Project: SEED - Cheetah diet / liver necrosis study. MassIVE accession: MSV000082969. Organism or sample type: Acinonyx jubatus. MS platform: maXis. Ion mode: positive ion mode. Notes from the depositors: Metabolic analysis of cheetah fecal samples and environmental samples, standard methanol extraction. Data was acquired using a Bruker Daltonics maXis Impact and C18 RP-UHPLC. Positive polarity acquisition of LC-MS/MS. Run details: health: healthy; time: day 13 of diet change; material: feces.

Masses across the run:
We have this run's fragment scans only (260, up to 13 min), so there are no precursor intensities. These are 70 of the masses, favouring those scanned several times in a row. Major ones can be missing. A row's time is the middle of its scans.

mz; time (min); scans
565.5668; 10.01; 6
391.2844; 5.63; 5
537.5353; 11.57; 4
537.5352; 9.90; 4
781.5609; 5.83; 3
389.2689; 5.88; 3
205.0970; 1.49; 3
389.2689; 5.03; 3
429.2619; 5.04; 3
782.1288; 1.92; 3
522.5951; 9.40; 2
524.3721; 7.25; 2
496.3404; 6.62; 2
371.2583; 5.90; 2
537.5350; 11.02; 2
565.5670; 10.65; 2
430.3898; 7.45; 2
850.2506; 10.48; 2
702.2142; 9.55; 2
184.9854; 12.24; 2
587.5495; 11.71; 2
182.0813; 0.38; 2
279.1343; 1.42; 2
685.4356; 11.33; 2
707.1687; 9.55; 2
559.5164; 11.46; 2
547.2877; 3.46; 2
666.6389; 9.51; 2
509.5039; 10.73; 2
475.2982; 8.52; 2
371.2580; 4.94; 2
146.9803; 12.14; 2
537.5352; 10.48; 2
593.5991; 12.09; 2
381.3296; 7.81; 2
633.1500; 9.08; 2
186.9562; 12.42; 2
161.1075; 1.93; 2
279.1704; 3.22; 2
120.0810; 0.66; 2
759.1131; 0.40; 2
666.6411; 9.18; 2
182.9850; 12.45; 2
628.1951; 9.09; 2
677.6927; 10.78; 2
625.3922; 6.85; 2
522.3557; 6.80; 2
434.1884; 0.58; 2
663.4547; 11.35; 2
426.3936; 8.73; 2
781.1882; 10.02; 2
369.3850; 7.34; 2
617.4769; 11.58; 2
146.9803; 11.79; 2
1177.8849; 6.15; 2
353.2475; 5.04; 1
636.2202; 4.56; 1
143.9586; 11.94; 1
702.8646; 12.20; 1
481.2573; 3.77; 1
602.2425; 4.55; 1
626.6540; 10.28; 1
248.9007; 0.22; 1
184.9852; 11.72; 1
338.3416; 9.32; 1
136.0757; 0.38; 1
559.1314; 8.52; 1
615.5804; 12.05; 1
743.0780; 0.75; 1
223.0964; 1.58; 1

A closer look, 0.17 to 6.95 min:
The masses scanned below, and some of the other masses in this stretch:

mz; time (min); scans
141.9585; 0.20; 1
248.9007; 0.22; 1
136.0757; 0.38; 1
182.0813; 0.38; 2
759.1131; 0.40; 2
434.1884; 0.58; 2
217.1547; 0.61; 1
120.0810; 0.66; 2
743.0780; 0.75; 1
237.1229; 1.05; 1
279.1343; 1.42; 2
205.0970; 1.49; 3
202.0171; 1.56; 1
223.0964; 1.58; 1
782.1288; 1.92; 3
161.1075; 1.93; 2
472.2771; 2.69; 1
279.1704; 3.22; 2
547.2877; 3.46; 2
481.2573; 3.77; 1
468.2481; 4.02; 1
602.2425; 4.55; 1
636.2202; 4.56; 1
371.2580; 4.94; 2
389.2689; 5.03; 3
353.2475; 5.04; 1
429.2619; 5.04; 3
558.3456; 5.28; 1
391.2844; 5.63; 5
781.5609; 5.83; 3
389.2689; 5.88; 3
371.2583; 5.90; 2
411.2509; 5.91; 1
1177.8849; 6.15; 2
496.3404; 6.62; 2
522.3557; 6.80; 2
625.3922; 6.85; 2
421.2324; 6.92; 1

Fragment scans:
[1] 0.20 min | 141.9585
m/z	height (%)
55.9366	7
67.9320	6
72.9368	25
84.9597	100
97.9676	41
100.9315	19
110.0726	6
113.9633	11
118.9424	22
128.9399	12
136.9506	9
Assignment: Likely inorganic or metal-containing ion.

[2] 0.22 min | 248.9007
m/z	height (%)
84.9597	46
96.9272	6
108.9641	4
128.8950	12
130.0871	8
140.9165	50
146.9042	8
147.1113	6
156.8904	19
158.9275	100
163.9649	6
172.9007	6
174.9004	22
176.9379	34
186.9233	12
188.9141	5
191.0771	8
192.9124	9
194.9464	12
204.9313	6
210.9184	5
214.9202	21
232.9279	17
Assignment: Likely inorganic or metal-containing ion.

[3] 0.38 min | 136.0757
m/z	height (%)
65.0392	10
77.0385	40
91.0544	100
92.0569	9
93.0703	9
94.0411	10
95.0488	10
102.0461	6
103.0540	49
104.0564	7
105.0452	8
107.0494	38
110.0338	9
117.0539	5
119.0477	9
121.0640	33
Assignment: Ion formula C8H10NO+; adduct and structure open. Possibly formed in the source.
Peak formulas, by exact mass: 107.0494 C7H7O+ (CH3N lost); 95.0488 C6H7O+ (C2H3N lost); 93.0703 C7H9+ (HNCO lost); 91.0544 C7H7+ (CH3NO lost); 77.0385 C6H5+ (C2H5NO lost); 65.0392 C5H5+ (C3H5NO lost)

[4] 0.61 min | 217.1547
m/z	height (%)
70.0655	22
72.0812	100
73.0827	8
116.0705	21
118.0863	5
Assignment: Ion C10H21N2O3+, likely [M+H]+ of C10H20N2O3; structure open.
Peak formulas, by exact mass: 118.0863 C5H12NO2+ (C5H9NO lost); 116.0705 C5H10NO2+ (C5H11NO lost); 72.0812 C4H10N+ (C6H11NO3 lost); 70.0655 C4H8N+ (C6H13NO3 lost)
Chance of each structure for C10H20N2O3 [M+H]+: 16% Valylvaline, CC(C)C(N)C(=O)NC(C(=O)O)C(C)C; 84% not listed

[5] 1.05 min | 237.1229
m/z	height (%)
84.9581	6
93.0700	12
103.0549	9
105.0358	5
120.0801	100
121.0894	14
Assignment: Ion C12H17N2O3+, likely [M+H]+ of C12H16N2O3; structure open. Likely class: Carboxylic acids and derivatives.
Peak formulas, by exact mass: 121.0894 C8H11N+•; 120.0801 C8H10N+ (C4H7NO3 lost); 103.0549 C8H7+ (C4H10N2O3 lost); 93.0700 C7H9+ (C5H8N2O3 lost)

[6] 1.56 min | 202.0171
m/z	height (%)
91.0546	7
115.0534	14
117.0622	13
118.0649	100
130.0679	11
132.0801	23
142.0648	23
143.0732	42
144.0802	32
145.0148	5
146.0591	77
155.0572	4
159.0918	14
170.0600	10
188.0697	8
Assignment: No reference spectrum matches. Formula: undetermined.

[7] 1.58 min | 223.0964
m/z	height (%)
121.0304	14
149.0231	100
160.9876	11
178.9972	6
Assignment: Ion C12H15O4+, likely [M+H]+ of C12H14O4; structure open.
Peak formulas, by exact mass: 149.0231 C8H5O3+ (C4H10O lost)
Chance of each structure for C12H14O4 [M+H]+: 44% Diethyl phthalate, CCOC(=O)c1ccccc1C(=O)OCC; 16% Monobutyl phthalate, CCCCOC(=O)c1ccccc1C(=O)O; 40% not listed

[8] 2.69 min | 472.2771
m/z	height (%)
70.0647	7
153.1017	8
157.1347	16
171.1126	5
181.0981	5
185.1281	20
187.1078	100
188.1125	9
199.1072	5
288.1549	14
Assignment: Ion C21H38N5O7+, likely [M+H]+ of C21H37N5O7; structure open. Likely class: Polypeptides.
Peak formulas, by exact mass: 288.1549 C12H22N3O5+ (C9H16N2O2 lost); 199.1072 C9H15N2O3+; 187.1078 C8H15N2O3+; 185.1281 C9H17N2O2+; 171.1126 C8H15N2O2+; 153.1017 C8H13N2O+; 70.0647 C4H8N+
Chance of each structure for C21H37N5O7 [M+H]+: 8% CC(C)CC(N)C(=O)NC(C)C(=O)NC(C(=O)N1CCCC1C(=O)NC(C)C(=O)O)C(C)O (in silico); 3% CCC(C)C(N)C(=O)NC(C)C(=O)NC(C(=O)N1CCCC1C(=O)NC(C)C(=O)O)C(C)O (in silico); 89% not listed

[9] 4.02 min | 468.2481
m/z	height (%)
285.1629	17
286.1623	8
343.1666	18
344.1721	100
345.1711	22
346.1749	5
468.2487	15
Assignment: Ion formula C26H34N3O5+; adduct and structure open. Possibly formed in the source.
Peak formulas, by exact mass: 468.2487 C26H34N3O5+ (precursor); 345.1711 C23H23NO2+•; 344.1721 C19H24N2O4+•; 285.1629 C22H21+ (C4H13N3O5 lost)

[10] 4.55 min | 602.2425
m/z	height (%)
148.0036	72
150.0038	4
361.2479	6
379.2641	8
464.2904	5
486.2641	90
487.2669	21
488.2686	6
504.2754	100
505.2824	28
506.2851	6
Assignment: [M+Na]+ of C26H45NO9S2; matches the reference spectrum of CC(CCC(=O)NCCS(=O)(=O)O)C1CCC2C3CCC4CC(OS(=O)(=O)O)CCC4(C)C3CC(O)C12C. The isomer CC(CCC(=O)NCCS(=O)(=O)O)C1CCC2C3C(O)CC4CC(OS(=O)(=O)O)CCC4(C)C3CCC12C fits about as well.
Peak formulas, by exact mass: 504.2754 C26H43NNaO5S+ (H2O4S lost); 486.2641 C25H42O7S+•; 379.2641 C21H40NaO2S+

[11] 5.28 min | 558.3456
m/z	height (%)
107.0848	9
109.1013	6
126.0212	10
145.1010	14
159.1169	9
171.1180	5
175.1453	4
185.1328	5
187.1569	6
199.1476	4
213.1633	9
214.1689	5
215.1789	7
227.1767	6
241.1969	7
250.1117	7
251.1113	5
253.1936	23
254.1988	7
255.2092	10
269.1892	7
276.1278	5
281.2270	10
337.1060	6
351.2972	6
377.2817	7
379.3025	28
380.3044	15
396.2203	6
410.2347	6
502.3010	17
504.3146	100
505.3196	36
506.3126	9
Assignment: Ion C29H52NO7S+, likely [M+H]+ of C29H51NO7S; structure open. Likely class: Steroids and steroid derivatives.
Peak formulas, by exact mass: 506.3126 C25H48NO7S+ (C4H4 lost); 504.3146 C29H46NO4S+ (3 H2O lost); 410.2347 C22H36NO4S+ (C7H16O3 lost); 396.2203 C21H34NO4S+ (C8H18O3 lost); 379.3025 C24H43OS+ (C5H9NO6 lost); 377.2817 C27H37O+; 281.2270 C21H29+; 269.1892 C19H25O+; 255.2092 C19H27+; 251.1113 C10H19O7+; 250.1117 C10H20NO4S+; 215.1789 C16H23+; 213.1633 C16H21+; 199.1476 C15H19+; 185.1328 C14H17+; 159.1169 C12H15+; 145.1010 C11H13+; 126.0212 C2H8NO3S+; 109.1013 C8H13+; 107.0848 C8H11+
Chance of each structure for C29H51NO7S [M+H]+: 44% CC(CCCC(C)C1CCC2C3C(O)CC4CC(O)CCC4(C)C3CC(O)C12C)C(=O)NCCS(=O)(=O)O; 56% not listed

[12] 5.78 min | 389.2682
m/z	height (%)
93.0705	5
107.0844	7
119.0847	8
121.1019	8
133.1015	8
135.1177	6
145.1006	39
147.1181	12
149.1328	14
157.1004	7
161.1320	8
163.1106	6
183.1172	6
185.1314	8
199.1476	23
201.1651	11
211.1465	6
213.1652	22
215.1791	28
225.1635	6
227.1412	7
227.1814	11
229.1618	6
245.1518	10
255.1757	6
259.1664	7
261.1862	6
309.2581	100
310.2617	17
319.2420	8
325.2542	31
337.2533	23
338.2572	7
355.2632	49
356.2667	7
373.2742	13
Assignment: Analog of 12-Ketolithocholic acid (CC(CCC(=O)O)C1CCC2C3CCC4CC(O)CCC4(C)C3CC(=O)C12C); mass difference -2.0157, -H2. (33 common, 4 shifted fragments) Formula C24H36O4, [M+H]+. Suggests two fewer hydrogens (one more ring or double bond). The link is tentative.
Peak formulas, by exact mass: 309.2581 C23H33+ (CH4O4 lost); 225.1635 C17H21+ (C7H16O4 lost); 215.1791 C16H23+ (C8H14O4 lost); 199.1476 C15H19+ (C9H18O4 lost); 185.1314 C14H17+; 183.1172 C14H15+; 161.1320 C12H17+; 157.1004 C12H13+; 149.1328 C11H17+; 145.1006 C11H13+; 135.1177 C10H15+; 133.1015 C10H13+; 121.1019 C9H13+; 119.0847 C9H11+; 107.0844 C8H11+; 93.0705 C7H9+

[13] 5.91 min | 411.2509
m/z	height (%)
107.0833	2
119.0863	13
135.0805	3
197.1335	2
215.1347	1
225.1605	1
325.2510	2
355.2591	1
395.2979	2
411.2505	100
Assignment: Comes out with scan 12, and the two masses fit one molecule, C24H36O4, as [M+H]+ there and [M+Na]+ here. [M+Na]+ of C24H36O4; best candidate, uncertain: 3,12-Diketocholanic acid, CC(CCC(=O)O)C1CCC2C3CCC4CC(=O)CCC4(C)C3CC(=O)C12C. A better scan would help confirm this.
Peak formulas, by exact mass: 411.2505 C24H36NaO4+ (precursor); 355.2591 C22H36NaO2+ (C2O2 lost); 325.2510 C21H34NaO+ (C3H2O3 lost); 135.0805 C9H11O+; 119.0863 C9H11+
Chance of each structure for C24H36O4 [M+Na]+: 56% 3,12-Diketocholanic acid, CC(CCC(=O)O)C1CCC2C3CCC4CC(=O)CCC4(C)C3CC(=O)C12C; 6% CC(C=CC(=O)O)C1CCC2C3C(=O)CC4CC(O)CCC4(C)C3CCC12C; 38% not listed

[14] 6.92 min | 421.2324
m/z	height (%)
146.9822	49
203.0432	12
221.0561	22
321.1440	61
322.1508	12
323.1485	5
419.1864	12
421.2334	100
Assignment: Ion C18H39NaO7P+, likely [M+Na]+ of C18H39O7P; structure open.
Peak formulas, by exact mass: 421.2334 C18H39NaO7P+ (precursor); 321.1440 C12H27NaO6P+ (C6H12O lost); 203.0432 C6H13NaO4P+; 146.9822 C2H5NaO4P+
Chance of each structure for C18H39O7P [M+Na]+: 17% Tri(butoxyethyl)phosphate, CCCCOCCOP(=O)(OCCOCCCC)OCCOCCCC; 83% not listed

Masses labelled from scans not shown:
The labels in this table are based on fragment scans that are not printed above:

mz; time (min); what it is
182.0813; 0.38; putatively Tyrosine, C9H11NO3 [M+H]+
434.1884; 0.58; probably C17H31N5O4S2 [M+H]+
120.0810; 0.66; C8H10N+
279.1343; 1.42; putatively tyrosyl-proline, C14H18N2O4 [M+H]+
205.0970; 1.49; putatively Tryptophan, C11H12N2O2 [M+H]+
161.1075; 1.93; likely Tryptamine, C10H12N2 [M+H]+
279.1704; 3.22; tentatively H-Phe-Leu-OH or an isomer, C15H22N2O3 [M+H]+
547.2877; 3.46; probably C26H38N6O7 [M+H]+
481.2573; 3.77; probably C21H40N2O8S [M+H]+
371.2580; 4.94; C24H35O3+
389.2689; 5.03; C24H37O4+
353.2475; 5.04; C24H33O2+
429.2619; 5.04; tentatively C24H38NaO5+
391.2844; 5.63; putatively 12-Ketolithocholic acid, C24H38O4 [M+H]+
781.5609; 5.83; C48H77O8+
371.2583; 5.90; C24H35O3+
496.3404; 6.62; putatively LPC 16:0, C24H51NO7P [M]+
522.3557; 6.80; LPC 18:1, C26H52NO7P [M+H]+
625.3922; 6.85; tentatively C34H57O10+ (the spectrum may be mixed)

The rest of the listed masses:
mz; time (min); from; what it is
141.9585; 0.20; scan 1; probably an inorganic or metal-containing ion
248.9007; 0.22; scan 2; probably an inorganic or metal-containing ion
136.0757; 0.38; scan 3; C8H10NO+
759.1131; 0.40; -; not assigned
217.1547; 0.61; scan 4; probably C10H20N2O3 [M+H]+
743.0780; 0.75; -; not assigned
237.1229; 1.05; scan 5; probably C12H16N2O3 [M+H]+
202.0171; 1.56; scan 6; not assigned
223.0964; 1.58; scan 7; probably C12H14O4 [M+H]+
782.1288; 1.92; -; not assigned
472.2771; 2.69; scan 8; probably C21H37N5O7 [M+H]+
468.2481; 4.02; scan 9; probably C26H34N3O5+
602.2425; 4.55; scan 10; putatively CC(CCC(=O)NCCS(=O)(=O)O)C1CCC2C3CCC4CC(OS(=O)(=O)O)CCC4(C)C3CC(O)C12C or an isomer, C26H45NO9S2 [M+Na]+
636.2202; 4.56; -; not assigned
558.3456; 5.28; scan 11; probably C29H51NO7S [M+H]+
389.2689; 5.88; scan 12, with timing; probably [M+H]+ of the molecule that gives 411.2509 (tentatively 3,12-Diketocholanic acid)
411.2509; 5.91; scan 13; tentatively 3,12-Diketocholanic acid, C24H36O4 [M+Na]+
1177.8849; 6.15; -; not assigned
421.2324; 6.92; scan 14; probably C18H39O7P [M+Na]+

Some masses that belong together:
- At 5.91 min, 2 masses probably come from one molecule, tentatively 3,12-Diketocholanic acid (C24H36O4): 411.2509 [M+Na]+ and 389.2689 [M+H]+.